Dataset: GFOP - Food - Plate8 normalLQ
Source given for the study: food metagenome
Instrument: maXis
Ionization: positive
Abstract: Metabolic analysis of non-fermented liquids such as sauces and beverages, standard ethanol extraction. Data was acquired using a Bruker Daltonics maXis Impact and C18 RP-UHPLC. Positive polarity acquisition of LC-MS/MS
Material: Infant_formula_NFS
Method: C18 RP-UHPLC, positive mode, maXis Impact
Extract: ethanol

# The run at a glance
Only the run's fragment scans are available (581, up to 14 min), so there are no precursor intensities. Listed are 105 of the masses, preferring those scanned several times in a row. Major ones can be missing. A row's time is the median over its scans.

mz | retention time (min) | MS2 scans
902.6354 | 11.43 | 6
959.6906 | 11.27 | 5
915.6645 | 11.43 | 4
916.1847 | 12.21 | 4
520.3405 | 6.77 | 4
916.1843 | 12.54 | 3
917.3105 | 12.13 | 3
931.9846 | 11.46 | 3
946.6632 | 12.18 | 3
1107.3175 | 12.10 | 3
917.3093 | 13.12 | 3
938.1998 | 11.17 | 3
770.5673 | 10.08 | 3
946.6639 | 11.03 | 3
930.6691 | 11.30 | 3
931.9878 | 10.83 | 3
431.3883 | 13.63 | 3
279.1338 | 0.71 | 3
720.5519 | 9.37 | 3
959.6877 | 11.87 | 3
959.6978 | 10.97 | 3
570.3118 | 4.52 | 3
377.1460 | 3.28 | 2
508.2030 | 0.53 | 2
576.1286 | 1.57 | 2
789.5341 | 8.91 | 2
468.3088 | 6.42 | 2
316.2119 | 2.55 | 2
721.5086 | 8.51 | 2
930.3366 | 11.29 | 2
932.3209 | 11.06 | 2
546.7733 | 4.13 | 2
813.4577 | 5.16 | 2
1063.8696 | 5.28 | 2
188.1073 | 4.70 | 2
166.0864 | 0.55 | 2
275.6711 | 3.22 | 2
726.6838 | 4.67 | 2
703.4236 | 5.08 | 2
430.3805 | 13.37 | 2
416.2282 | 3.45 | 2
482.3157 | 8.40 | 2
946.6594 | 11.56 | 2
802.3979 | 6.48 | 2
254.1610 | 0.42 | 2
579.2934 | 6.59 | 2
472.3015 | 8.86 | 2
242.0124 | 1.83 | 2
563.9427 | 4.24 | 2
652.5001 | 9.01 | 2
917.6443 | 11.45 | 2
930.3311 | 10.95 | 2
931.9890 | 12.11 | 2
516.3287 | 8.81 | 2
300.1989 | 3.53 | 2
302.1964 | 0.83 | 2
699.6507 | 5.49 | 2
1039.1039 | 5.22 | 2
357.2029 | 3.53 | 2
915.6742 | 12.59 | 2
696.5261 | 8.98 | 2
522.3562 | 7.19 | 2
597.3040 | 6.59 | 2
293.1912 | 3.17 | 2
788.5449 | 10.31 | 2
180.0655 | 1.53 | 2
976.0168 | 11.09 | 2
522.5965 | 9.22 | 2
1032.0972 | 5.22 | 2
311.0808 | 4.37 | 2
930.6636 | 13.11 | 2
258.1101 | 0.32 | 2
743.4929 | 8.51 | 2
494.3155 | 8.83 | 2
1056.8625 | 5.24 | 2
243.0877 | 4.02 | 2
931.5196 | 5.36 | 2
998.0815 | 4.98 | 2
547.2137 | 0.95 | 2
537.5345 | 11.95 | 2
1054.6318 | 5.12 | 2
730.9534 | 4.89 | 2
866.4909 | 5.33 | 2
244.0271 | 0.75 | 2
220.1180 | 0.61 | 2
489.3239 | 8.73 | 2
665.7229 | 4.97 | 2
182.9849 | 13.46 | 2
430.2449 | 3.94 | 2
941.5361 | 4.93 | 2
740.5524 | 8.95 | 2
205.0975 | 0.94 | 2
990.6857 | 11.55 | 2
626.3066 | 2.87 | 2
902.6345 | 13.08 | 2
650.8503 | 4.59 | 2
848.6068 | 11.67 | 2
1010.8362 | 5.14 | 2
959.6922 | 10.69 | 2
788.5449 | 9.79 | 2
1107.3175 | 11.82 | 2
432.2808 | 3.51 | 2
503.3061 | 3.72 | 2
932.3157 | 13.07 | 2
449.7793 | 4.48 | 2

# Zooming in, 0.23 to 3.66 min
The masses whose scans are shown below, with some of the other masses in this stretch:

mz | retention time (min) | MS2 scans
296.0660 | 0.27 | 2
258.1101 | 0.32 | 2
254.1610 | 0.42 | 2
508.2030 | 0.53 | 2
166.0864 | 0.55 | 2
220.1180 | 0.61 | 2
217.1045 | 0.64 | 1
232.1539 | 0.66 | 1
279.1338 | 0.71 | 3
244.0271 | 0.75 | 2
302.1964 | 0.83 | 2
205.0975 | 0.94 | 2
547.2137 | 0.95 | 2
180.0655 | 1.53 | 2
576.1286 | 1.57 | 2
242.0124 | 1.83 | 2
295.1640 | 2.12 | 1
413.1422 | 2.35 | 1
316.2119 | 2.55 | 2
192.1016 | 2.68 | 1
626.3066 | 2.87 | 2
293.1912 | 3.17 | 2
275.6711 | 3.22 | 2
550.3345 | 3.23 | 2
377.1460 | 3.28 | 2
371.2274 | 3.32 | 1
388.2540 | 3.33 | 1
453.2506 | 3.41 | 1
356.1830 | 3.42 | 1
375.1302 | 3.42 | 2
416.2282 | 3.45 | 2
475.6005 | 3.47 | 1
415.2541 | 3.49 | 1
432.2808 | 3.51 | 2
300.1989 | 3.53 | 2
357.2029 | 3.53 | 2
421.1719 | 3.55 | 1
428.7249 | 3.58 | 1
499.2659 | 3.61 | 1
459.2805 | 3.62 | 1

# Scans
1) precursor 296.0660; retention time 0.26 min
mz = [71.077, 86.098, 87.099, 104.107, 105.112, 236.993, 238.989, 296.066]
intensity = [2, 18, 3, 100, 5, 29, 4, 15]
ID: Best structure, with high confidence: Glycero-3-phosphocholine, C[N+](C)(C)CCOP(=O)([O-])OCC(O)CO (C8H20NO6P, [M+K]+). Estimated probability 0.95.
Possible structures for C8H20NO6P [M+K]+ (probability):
Glycero-3-phosphocholine, C[N+](C)(C)CCOP(=O)([O-])OCC(O)CO 0.95
not listed 0.05
Fragment ions:
m/z 296.066 precursor
m/z 236.993 C5H11KO6P+ from *CCOP(=O)([O-])OCC(O)CO
m/z 104.107 C5H14NO+ choline

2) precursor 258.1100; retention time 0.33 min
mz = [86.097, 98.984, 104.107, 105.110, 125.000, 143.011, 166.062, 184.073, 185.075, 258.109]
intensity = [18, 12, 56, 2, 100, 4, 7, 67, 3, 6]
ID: Appears at about the same time as scan 1, and the two masses fit one molecule, C8H20NO6P, as [M+K]+ there and [M+H]+ here. Putatively Glycero-3-phosphocholine (C8H20NO6P, [M+H]+): C[N+](C)(C)CCOP(=O)([O-])OCC(O)CO.
Fragment ions:
m/z 258.109 precursor
m/z 184.073 C5H15NO4P+ phosphocholine head group
m/z 166.062 C5H13NO3P+ from *P(=O)([O-])OCC[N+](C)(C)C
m/z 125.000 C2H6O4P+ (loss of C6H15NO2)
m/z 104.107 C5H14NO+ choline
m/z 98.984 H4O4P+ (loss of C8H17NO2)
m/z 86.097 C5H12N+ (loss of C3H9O6P)

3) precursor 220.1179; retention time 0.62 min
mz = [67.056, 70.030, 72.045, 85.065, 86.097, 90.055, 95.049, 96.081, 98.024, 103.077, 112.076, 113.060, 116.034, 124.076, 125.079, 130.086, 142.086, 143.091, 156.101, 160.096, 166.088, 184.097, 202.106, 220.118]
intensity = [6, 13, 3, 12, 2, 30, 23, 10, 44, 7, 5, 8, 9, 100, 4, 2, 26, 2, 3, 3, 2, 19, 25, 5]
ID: Best structure, with high confidence: pantothenic acid, CC(C)(CO)C(O)C(=O)NCCC(=O)O (C9H17NO5, [M+H]+). Estimated probability 0.95.
Possible structures for C9H17NO5 [M+H]+ (probability):
pantothenic acid, CC(C)(CO)C(O)C(=O)NCCC(=O)O 0.95
not listed 0.05
Fragment ions:
m/z 220.118 precursor
m/z 184.097 C9H14NO3+ (loss of 2 H2O)
m/z 142.086 C7H12NO2+ (loss of C2H6O3)
m/z 124.076 C7H10NO+
m/z 116.034 C4H6NO3+ from *C(=O)NCCC(=O)O
m/z 113.060 C6H9O2+ (loss of C3H9NO3)
m/z 112.076 C6H10NO+ (loss of C3H8O4)
m/z 98.024 C4H4NO2+
m/z 96.081 C6H10N+ (loss of C3H8O5)
m/z 95.049 C6H7O+
m/z 90.055 C3H8NO2+ (loss of C6H10O3)
m/z 85.065 C5H9O+ (loss of C4H9NO4)

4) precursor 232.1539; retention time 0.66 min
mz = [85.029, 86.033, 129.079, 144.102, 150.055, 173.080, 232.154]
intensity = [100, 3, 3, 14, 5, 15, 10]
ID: acylcarnitine; CAR 4:0; C11H21NO4; [M+H]+.
Fragment ions:
m/z 232.154 precursor
m/z 173.080 C8H13O4+ (loss of C3H9N)
m/z 144.102 C7H14NO2+ (loss of C4H8O2)
m/z 85.029 C4H5O2+ (loss of C7H17NO2)

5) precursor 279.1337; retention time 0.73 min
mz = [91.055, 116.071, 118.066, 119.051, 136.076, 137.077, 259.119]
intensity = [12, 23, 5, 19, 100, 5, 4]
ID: [M+H]+ of C14H18N2O4: tyrosyl-proline, NC(Cc1ccc(O)cc1)C(=O)N1CCCC1C(=O)O, or an isomer much like it. Estimated probability 0.95.
Fragment ions:
m/z 136.076 C8H10NO+ (loss of C6H9NO3)
m/z 118.066 C8H8N+ (loss of C6H11NO4)
m/z 116.071 C5H10NO2+ (loss of C9H9NO2)
m/z 91.055 C7H7+ (loss of C7H12N2O4)

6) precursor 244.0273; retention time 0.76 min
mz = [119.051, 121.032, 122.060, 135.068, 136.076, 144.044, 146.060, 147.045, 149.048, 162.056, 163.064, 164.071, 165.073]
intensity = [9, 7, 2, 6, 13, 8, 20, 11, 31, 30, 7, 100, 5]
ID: C9H10NO5S+; most likely C9H9NO5S as [M+H]+. No structure assigned. Estimated probability 0.99.
Fragment ions:
m/z 164.071 C9H10NO2+ (loss of SO3)
m/z 162.056 C9H8NO2+ (loss of H2O3S)
m/z 147.045 C9H7O2+ (loss of H3NO3S)
m/z 146.060 C9H8NO+ (loss of H2O4S)
m/z 144.044 C9H6NO+
m/z 136.076 C8H10NO+ (loss of CO4S)

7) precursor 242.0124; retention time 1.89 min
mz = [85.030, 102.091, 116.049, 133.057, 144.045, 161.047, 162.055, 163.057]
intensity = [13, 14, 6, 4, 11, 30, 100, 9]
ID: C9H8NO5S+; most likely C9H7NO5S as [M+H]+. No structure assigned. Estimated probability 0.97.
Possible structures for C9H7NO5S [M+H]+ (probability):
(2-oxo-1H-quinolin-8-yl) hydrogen sulfate, O=c1ccc2cccc(OS(=O)(=O)O)c2[nH]1 0.24
(8-hydroxyquinolin-5-yl) hydrogen sulfate, O=S(=O)(O)Oc1ccc(O)c2ncccc12 0.10
2,8-Quinolinediol 2-sulfate, O=S(=O)(O)Oc1ccc2cccc(O)c2n1 0.03
not listed 0.63
Fragment ions:
m/z 162.055 C9H8NO2+ (loss of SO3)
m/z 161.047 C9H7NO2+•
m/z 144.045 C9H6NO+ (loss of H2O4S)
m/z 116.049 C8H6N+ (loss of CH2O5S)

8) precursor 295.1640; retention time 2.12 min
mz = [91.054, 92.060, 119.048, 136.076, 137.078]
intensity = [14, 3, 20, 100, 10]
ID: [M+H]+ of C15H22N2O4: H-Tyr-Leu-OH, CC(C)CC(NC(=O)C(N)Cc1ccc(O)cc1)C(=O)O, or an isomer much like it. Estimated probability 0.95.
Possible structures for C15H22N2O4 [M+H]+ (probability):
H-Tyr-Leu-OH, CC(C)CC(NC(=O)C(N)Cc1ccc(O)cc1)C(=O)O 0.41
H-Tyr-Ile-OH, CCC(C)C(NC(=O)C(N)Cc1ccc(O)cc1)C(=O)O 0.09
not listed 0.50
Fragment ions:
m/z 136.076 C8H10NO+ (loss of C7H13NO3)
m/z 119.048 C8H7O+ (loss of C7H16N2O3)
m/z 91.054 C7H7+

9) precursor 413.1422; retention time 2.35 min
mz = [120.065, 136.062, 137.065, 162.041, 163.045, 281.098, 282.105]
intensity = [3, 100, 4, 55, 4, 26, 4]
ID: Level 2: N6-Threonylcarbamoyladenosine | C15H20N6O8 | [M+H]+ | CC(O)C(NC(=O)Nc1ncnc2c1ncn2C1OC(CO)C(O)C1O)C(=O)O.
Fragment ions:
m/z 282.105 C7H16N5O7+ (loss of C8H5NO)
m/z 162.041 C6H4N5O+
m/z 136.062 C5H6N5+ protonated adenine
m/z 120.065 C4H10NO3+ from *NC(C(=O)O)C(C)O

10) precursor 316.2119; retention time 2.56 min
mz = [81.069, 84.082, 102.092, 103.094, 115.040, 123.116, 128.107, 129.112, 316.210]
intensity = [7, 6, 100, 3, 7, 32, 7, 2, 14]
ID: C16H30NO5+; most likely C16H29NO5 as [M+H]+. No structure assigned. Estimated probability 0.91.
Possible structures for C16H29NO5 [M+H]+ (probability):
COC(=O)CCC(=O)OCCN1C(C)(C)CC(O)CC1(C)C 0.11
CC1(C)CC(OC(=O)CCCC(=O)O)CC(C)(C)N1CCO (in silico) 0.03
COC(=O)CCC(=O)OC1CC(C)(C)N(CCO)C(C)(C)C1 (in silico) 0.03
not listed 0.83
Fragment ions:
m/z 316.210 precursor
m/z 128.107 C7H14NO+ (loss of C9H16O4)
m/z 115.040 C5H7O3+
m/z 102.092 C5H12NO+
m/z 81.069 C6H9+

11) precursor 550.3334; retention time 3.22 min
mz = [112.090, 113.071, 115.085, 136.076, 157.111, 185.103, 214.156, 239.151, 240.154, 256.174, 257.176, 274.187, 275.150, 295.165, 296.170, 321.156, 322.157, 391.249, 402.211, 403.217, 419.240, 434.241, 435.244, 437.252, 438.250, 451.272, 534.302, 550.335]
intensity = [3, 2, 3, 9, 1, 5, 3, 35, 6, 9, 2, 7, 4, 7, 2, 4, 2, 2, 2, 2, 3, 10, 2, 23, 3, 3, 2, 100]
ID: C26H44N7O6+; most likely C26H43N7O6 as [M+H]+. No structure assigned. Estimated probability 0.99.
Possible structures for C26H43N7O6 [M+H]+ (probability):
CC(C)CC(NC(=O)C(Cc1ccc(O)cc1)NC(=O)C(CCCN=C(N)N)NC(=O)C(N)C(C)C)C(=O)O 0.25
CCC(C)C(NC(=O)C(Cc1ccc(O)cc1)NC(=O)C(CCCNC(=N)N)NC(=O)C(N)C(C)C)C(=O)O (in silico) 0.09
not listed 0.66
Fragment ions:
m/z 550.335 precursor
m/z 534.302 C25H40N7O6+ (loss of CH4)
m/z 438.250 C24H32N5O3+
m/z 434.241 C21H32N5O5+ (loss of C5H12N2O)
m/z 419.240 C20H31N6O4+ (loss of C6H13NO2)
m/z 402.211 C15H28N7O6+ (loss of C11H16)
m/z 321.156 C15H21N4O4+
m/z 295.165 C15H23N2O4+
m/z 274.187 C11H24N5O3+
m/z 239.151 C11H19N4O2+
m/z 214.156 C10H20N3O2+
m/z 185.103 C7H13N4O2+
m/z 136.076 C8H10NO+
m/z 113.071 C5H9N2O+

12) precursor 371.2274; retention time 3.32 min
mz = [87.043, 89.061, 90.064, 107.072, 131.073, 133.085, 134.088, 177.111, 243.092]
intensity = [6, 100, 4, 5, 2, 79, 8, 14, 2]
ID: Tentatively Octaethylene glycol, OCCOCCOCCOCCOCCOCCOCCOCCO (C16H34O9, [M+H]+). Another ion of the same compound would help confirm this. Estimated probability 0.53.
Fragment ions:
m/z 177.111 C8H17O4+ (loss of C8H18O5)
m/z 133.085 C6H13O3+
m/z 89.061 C4H9O2+
m/z 87.043 C4H7O2+

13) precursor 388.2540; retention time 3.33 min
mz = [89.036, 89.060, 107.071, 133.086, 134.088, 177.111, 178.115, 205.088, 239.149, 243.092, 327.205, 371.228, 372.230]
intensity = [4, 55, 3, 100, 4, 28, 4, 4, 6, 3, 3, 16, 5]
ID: Elutes with scan 12, and the two masses fit one molecule, C16H34O9, as [M+H]+ there and [M+NH4]+ here. Likely Octaethylene glycol, OCCOCCOCCOCCOCCOCCOCCOCCO (C16H34O9, [M+NH4]+). Estimated probability 0.88.
Possible structures for C16H34O9 [M+NH4]+ (probability):
Octaethylene glycol, OCCOCCOCCOCCOCCOCCOCCOCCO 0.88
not listed 0.12
Fragment ions:
m/z 371.228 C16H35O9+ (loss of NH3)
m/z 239.149 C10H23O6+ from *OCCOCCOCCOCCOCCO
m/z 133.086 C6H13O3+ from *CCOCCOCCO
m/z 89.060 C4H9O2+ from *CCOCCO

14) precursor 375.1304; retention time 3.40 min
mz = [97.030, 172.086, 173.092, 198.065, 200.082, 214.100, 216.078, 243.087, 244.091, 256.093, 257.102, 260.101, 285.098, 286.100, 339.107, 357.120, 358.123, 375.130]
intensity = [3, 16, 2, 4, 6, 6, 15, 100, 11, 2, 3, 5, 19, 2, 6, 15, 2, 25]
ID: C17H19N4O6+; most likely C17H18N4O6 as [M+H]+. No structure assigned. Estimated probability 0.96.
Possible structures for C17H18N4O6 [M+H]+ (probability):
Cc1cc2nc3c(=O)[nH]c(=O)nc-3n(CC(O)C(O)C(=O)CO)c2cc1C 0.27
Cc1cc2nc3c(=O)[nH]c(=O)nc-3n(CC3OC(O)C(O)C3O)c2cc1C 0.06
not listed 0.67
Fragment ions:
m/z 375.130 precursor
m/z 357.120 C17H17N4O5+ (loss of H2O)
m/z 285.098 C14H13N4O3+ (loss of C3H6O3)
m/z 216.078 C13H12O3+•
m/z 200.082 C11H10N3O+ (loss of C6H9NO5)

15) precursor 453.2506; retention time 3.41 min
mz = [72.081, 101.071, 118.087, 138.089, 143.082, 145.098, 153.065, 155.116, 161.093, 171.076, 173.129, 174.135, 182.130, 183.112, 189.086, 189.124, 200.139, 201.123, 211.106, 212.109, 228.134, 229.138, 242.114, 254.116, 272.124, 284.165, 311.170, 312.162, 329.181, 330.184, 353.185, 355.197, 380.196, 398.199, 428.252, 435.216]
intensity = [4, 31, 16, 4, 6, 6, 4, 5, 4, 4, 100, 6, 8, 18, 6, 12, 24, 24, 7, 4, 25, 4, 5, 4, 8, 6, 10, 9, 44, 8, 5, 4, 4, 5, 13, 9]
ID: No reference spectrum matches. Formula: undetermined. By mass alone: 174.135 C6H16N5O+, 173.129 C8H17N2O2+, 143.082 C6H11N2O2+, 118.087 C5H12NO2+, 101.071 C4H9N2O+.

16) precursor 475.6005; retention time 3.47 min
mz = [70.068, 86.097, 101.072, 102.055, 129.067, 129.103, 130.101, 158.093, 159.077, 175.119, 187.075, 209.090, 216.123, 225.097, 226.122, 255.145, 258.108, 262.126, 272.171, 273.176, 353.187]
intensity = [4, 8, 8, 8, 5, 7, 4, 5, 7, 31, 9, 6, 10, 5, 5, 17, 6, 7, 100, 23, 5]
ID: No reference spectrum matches. Formula: undetermined. By mass alone: 159.077 C6H11N2O3+, 158.093 C6H12N3O2+, 129.103 C6H13N2O+, 102.055 C4H8NO2+, 86.097 C5H12N+.

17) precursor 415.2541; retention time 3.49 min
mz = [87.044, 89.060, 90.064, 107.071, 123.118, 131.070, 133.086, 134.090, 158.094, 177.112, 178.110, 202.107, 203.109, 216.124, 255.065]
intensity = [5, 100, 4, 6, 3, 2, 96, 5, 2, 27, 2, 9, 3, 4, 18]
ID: Level 3: C18H38O10 | [M+H]+ | Nonaethylene glycol or isomer | OCCOCCOCCOCCOCCOCCOCCOCCOCCO.
Fragment ions:
m/z 177.112 C8H17O4+
m/z 133.086 C6H13O3+
m/z 131.070 C6H11O3+
m/z 107.071 C4H11O3+
m/z 89.060 C4H9O2+
m/z 87.044 C4H7O2+

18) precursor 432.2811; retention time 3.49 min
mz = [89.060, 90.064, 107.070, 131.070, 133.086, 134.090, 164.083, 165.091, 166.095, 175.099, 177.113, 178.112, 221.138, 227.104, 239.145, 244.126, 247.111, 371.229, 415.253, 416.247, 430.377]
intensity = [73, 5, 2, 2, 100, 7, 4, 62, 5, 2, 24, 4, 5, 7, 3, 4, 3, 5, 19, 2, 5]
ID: Elutes with scan 17, and the two masses fit one molecule, C18H38O10, as [M+H]+ there and [M+NH4]+ here. Likely Nonaethylene glycol, OCCOCCOCCOCCOCCOCCOCCOCCOCCO (C18H38O10, [M+NH4]+). Estimated probability 0.84.
Possible structures for C18H38O10 [M+NH4]+ (probability):
Nonaethylene glycol, OCCOCCOCCOCCOCCOCCOCCOCCOCCO 0.84
not listed 0.16
Fragment ions:
m/z 415.253 C18H39O10+ (loss of NH3)
m/z 371.229 C16H35O9+ from *OCCOCCOCCOCCOCCOCCOCCOCCO
m/z 221.138 C10H21O5+ from *CCOCCOCCOCCOCCO
m/z 177.113 C8H17O4+ from *CCOCCOCCOCCO
m/z 165.091 C10H13O2+
m/z 133.086 C6H13O3+ from *CCOCCOCCO
m/z 89.060 C4H9O2+ from *CCOCCO

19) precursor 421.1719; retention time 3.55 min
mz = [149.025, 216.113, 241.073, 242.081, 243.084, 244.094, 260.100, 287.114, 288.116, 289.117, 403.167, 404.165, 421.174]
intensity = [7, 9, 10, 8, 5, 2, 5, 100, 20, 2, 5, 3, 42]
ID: C19H25N4O7+; most likely C19H24N4O7 as [M+H]+. No structure assigned. Estimated probability 0.94. Likely class: Pteridines and derivatives.
Possible structures for C19H24N4O7 [M+H]+ (probability):
Cc1cc2nc3c(=O)[nH]c(=O)nc-3n(CC(O)C(O)C(O)CO)c2cc1CCCO (in silico) 0.08
Cc1cc2nc3c(=O)n(C(C)O)c(=O)nc-3n(CC(O)C(O)C(O)CO)c2cc1C 0.04
not listed 0.88
Fragment ions:
m/z 421.174 precursor
m/z 287.114 C14H15N4O3+ (loss of C5H10O4)
m/z 242.081 C14H12NO3+ (loss of C5H13N3O4)
m/z 241.073 C12H9N4O2+ (loss of C7H16O5)
m/z 216.113 C12H14N3O+

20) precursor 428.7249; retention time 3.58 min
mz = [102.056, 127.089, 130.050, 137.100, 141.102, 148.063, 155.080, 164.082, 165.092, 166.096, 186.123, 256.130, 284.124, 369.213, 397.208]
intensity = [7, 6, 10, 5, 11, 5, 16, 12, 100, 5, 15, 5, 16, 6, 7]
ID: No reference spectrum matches. Formula: undetermined. By mass alone: 165.092 C10H13O2+, 130.050 C5H8NO3+.

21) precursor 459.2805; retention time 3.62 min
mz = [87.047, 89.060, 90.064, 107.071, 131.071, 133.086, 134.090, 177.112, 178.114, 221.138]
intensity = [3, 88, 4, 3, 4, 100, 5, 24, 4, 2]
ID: Formula C20H42O11, ion [M+H]+. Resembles decaethylene glycol (O(CCO)CCOCCOCCOCCOCCOCCOCCOCCOCCO) but not peak for peak; possibly an isomer.
Fragment ions:
m/z 221.138 C10H21O5+
m/z 177.112 C8H17O4+
m/z 133.086 C6H13O3+
m/z 131.071 C6H11O3+
m/z 107.071 C4H11O3+
m/z 89.060 C4H9O2+

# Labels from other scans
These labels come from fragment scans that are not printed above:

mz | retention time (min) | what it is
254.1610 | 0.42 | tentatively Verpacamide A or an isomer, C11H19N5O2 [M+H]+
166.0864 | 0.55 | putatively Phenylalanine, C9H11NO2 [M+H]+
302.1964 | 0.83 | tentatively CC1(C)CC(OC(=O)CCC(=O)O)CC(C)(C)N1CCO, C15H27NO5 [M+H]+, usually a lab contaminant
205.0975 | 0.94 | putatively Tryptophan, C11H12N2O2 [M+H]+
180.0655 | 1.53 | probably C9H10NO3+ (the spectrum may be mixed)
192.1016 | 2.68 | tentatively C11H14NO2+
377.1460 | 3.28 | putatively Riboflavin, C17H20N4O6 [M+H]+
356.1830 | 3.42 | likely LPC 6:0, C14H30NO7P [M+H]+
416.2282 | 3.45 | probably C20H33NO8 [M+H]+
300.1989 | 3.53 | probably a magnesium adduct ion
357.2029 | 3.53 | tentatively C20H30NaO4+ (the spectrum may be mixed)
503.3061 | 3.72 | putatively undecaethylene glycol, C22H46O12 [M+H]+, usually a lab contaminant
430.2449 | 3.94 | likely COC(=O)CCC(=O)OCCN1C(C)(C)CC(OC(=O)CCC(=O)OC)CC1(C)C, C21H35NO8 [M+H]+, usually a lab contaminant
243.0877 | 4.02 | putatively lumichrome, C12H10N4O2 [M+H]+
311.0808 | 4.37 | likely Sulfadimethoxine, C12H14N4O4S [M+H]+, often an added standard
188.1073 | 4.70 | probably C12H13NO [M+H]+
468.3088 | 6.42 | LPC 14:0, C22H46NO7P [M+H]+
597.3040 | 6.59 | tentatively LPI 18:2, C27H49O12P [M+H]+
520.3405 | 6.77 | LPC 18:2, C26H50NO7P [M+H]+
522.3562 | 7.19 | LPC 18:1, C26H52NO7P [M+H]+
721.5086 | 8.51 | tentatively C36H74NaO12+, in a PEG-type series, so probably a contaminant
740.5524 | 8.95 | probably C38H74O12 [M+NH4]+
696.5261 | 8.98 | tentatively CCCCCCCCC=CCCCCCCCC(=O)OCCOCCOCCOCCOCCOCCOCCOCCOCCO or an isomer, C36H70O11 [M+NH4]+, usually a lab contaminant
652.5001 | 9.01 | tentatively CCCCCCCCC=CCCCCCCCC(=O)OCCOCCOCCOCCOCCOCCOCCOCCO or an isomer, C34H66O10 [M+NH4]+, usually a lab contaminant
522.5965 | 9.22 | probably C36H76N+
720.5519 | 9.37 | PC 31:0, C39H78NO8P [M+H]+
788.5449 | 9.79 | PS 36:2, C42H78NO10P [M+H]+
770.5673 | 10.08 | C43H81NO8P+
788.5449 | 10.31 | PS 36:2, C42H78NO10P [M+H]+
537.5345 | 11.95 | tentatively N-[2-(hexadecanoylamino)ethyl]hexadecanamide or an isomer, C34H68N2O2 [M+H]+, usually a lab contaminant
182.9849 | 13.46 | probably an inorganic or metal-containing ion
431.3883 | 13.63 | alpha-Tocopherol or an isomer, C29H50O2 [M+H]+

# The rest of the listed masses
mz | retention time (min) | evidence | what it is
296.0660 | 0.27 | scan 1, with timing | probably [M+K]+ of the molecule that gives 258.1101 (putatively Glycero-3-phosphocholine)
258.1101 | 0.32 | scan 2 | putatively Glycero-3-phosphocholine, C8H20NO6P [M+H]+
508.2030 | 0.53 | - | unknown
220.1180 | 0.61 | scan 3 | pantothenic acid, C9H17NO5 [M+H]+
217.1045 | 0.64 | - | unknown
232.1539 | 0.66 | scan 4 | CAR 4:0, C11H21NO4 [M+H]+
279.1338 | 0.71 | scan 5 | tyrosyl-proline or an isomer, C14H18N2O4 [M+H]+
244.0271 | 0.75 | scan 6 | probably C9H9NO5S [M+H]+
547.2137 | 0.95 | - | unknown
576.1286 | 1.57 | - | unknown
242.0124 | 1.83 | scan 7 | probably C9H7NO5S [M+H]+
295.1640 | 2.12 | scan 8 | H-Tyr-Leu-OH or an isomer, C15H22N2O4 [M+H]+
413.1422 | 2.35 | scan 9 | putatively N6-Threonylcarbamoyladenosine, C15H20N6O8 [M+H]+
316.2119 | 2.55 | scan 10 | probably C16H29NO5 [M+H]+
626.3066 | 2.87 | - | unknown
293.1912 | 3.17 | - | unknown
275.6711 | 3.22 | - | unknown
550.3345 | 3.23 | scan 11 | probably C26H43N7O6 [M+H]+
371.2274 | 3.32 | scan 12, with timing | probably [M+H]+ of the molecule that gives 388.2540 (likely Octaethylene glycol), usually a lab contaminant
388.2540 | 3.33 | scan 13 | likely Octaethylene glycol, C16H34O9 [M+NH4]+, usually a lab contaminant
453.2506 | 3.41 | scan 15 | unknown
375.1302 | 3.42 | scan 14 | probably C17H18N4O6 [M+H]+
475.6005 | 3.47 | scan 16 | unknown
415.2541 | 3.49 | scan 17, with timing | probably [M+H]+ of the molecule that gives 432.2808 (likely Nonaethylene glycol), usually a lab contaminant
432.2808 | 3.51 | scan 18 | likely Nonaethylene glycol, C18H38O10 [M+NH4]+, usually a lab contaminant
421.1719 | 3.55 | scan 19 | probably C19H24N4O7 [M+H]+
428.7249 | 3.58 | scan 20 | unknown
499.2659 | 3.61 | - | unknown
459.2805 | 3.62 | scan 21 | tentatively decaethylene glycol or an isomer, C20H42O11 [M+H]+, usually a lab contaminant
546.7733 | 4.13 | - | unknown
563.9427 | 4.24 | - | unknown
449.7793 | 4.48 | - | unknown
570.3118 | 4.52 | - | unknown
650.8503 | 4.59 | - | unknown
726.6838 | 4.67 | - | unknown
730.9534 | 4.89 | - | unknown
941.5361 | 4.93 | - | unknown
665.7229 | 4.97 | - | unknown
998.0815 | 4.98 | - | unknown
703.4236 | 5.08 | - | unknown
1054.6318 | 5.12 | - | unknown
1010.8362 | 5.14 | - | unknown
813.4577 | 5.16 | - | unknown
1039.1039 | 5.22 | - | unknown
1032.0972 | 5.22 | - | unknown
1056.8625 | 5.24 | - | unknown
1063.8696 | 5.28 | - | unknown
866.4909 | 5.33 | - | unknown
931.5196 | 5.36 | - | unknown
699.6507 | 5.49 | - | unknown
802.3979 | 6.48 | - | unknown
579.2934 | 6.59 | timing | probably [M+H-H2O]+ of the molecule that gives 597.3040 (tentatively LPI 18:2)
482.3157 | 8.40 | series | probably an ethoxylated polymer, in a series 44.026 Da apart in neutral mass
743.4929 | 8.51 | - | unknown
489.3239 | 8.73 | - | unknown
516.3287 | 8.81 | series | probably an ethoxylated polymer, in a series 44.026 Da apart in neutral mass
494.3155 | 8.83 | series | probably an ethoxylated polymer, in a series 44.026 Da apart in neutral mass
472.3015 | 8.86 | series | probably an ethoxylated polymer, in a series 44.026 Da apart in neutral mass
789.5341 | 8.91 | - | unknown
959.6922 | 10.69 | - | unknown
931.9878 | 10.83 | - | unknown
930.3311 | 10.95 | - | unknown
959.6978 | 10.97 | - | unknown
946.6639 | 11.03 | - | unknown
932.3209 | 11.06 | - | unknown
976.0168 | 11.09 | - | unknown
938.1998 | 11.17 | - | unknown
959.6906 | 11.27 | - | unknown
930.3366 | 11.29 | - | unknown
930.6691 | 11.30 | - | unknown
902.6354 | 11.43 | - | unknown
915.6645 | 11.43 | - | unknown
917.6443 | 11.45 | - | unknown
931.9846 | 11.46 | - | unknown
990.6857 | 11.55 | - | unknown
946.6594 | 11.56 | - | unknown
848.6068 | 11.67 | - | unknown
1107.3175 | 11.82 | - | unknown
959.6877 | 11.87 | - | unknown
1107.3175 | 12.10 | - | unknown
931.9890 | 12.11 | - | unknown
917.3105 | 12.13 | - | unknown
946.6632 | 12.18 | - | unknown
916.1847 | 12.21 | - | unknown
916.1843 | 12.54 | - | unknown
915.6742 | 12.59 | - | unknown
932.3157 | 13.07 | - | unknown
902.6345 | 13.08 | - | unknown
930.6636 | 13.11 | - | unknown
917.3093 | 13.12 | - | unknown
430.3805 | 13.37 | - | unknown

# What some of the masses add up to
- At 0.32 min, 2 masses probably come from one molecule, putatively Glycero-3-phosphocholine (C8H20NO6P): 258.1101 [M+H]+ and 296.0660 [M+K]+.
- At 3.33 min, 2 masses probably come from one molecule, likely Octaethylene glycol (C16H34O9), usually a lab contaminant: 388.2540 [M+NH4]+ and 371.2274 [M+H]+.
- At 3.51 min, 2 masses probably come from one molecule, likely Nonaethylene glycol (C18H38O10), usually a lab contaminant: 432.2808 [M+NH4]+ and 415.2541 [M+H]+.
- At 6.59 min, 2 masses probably come from one molecule, tentatively LPI 18:2 (C27H49O12P): 597.3040 [M+H]+ and 579.2934 [M+H-H2O]+.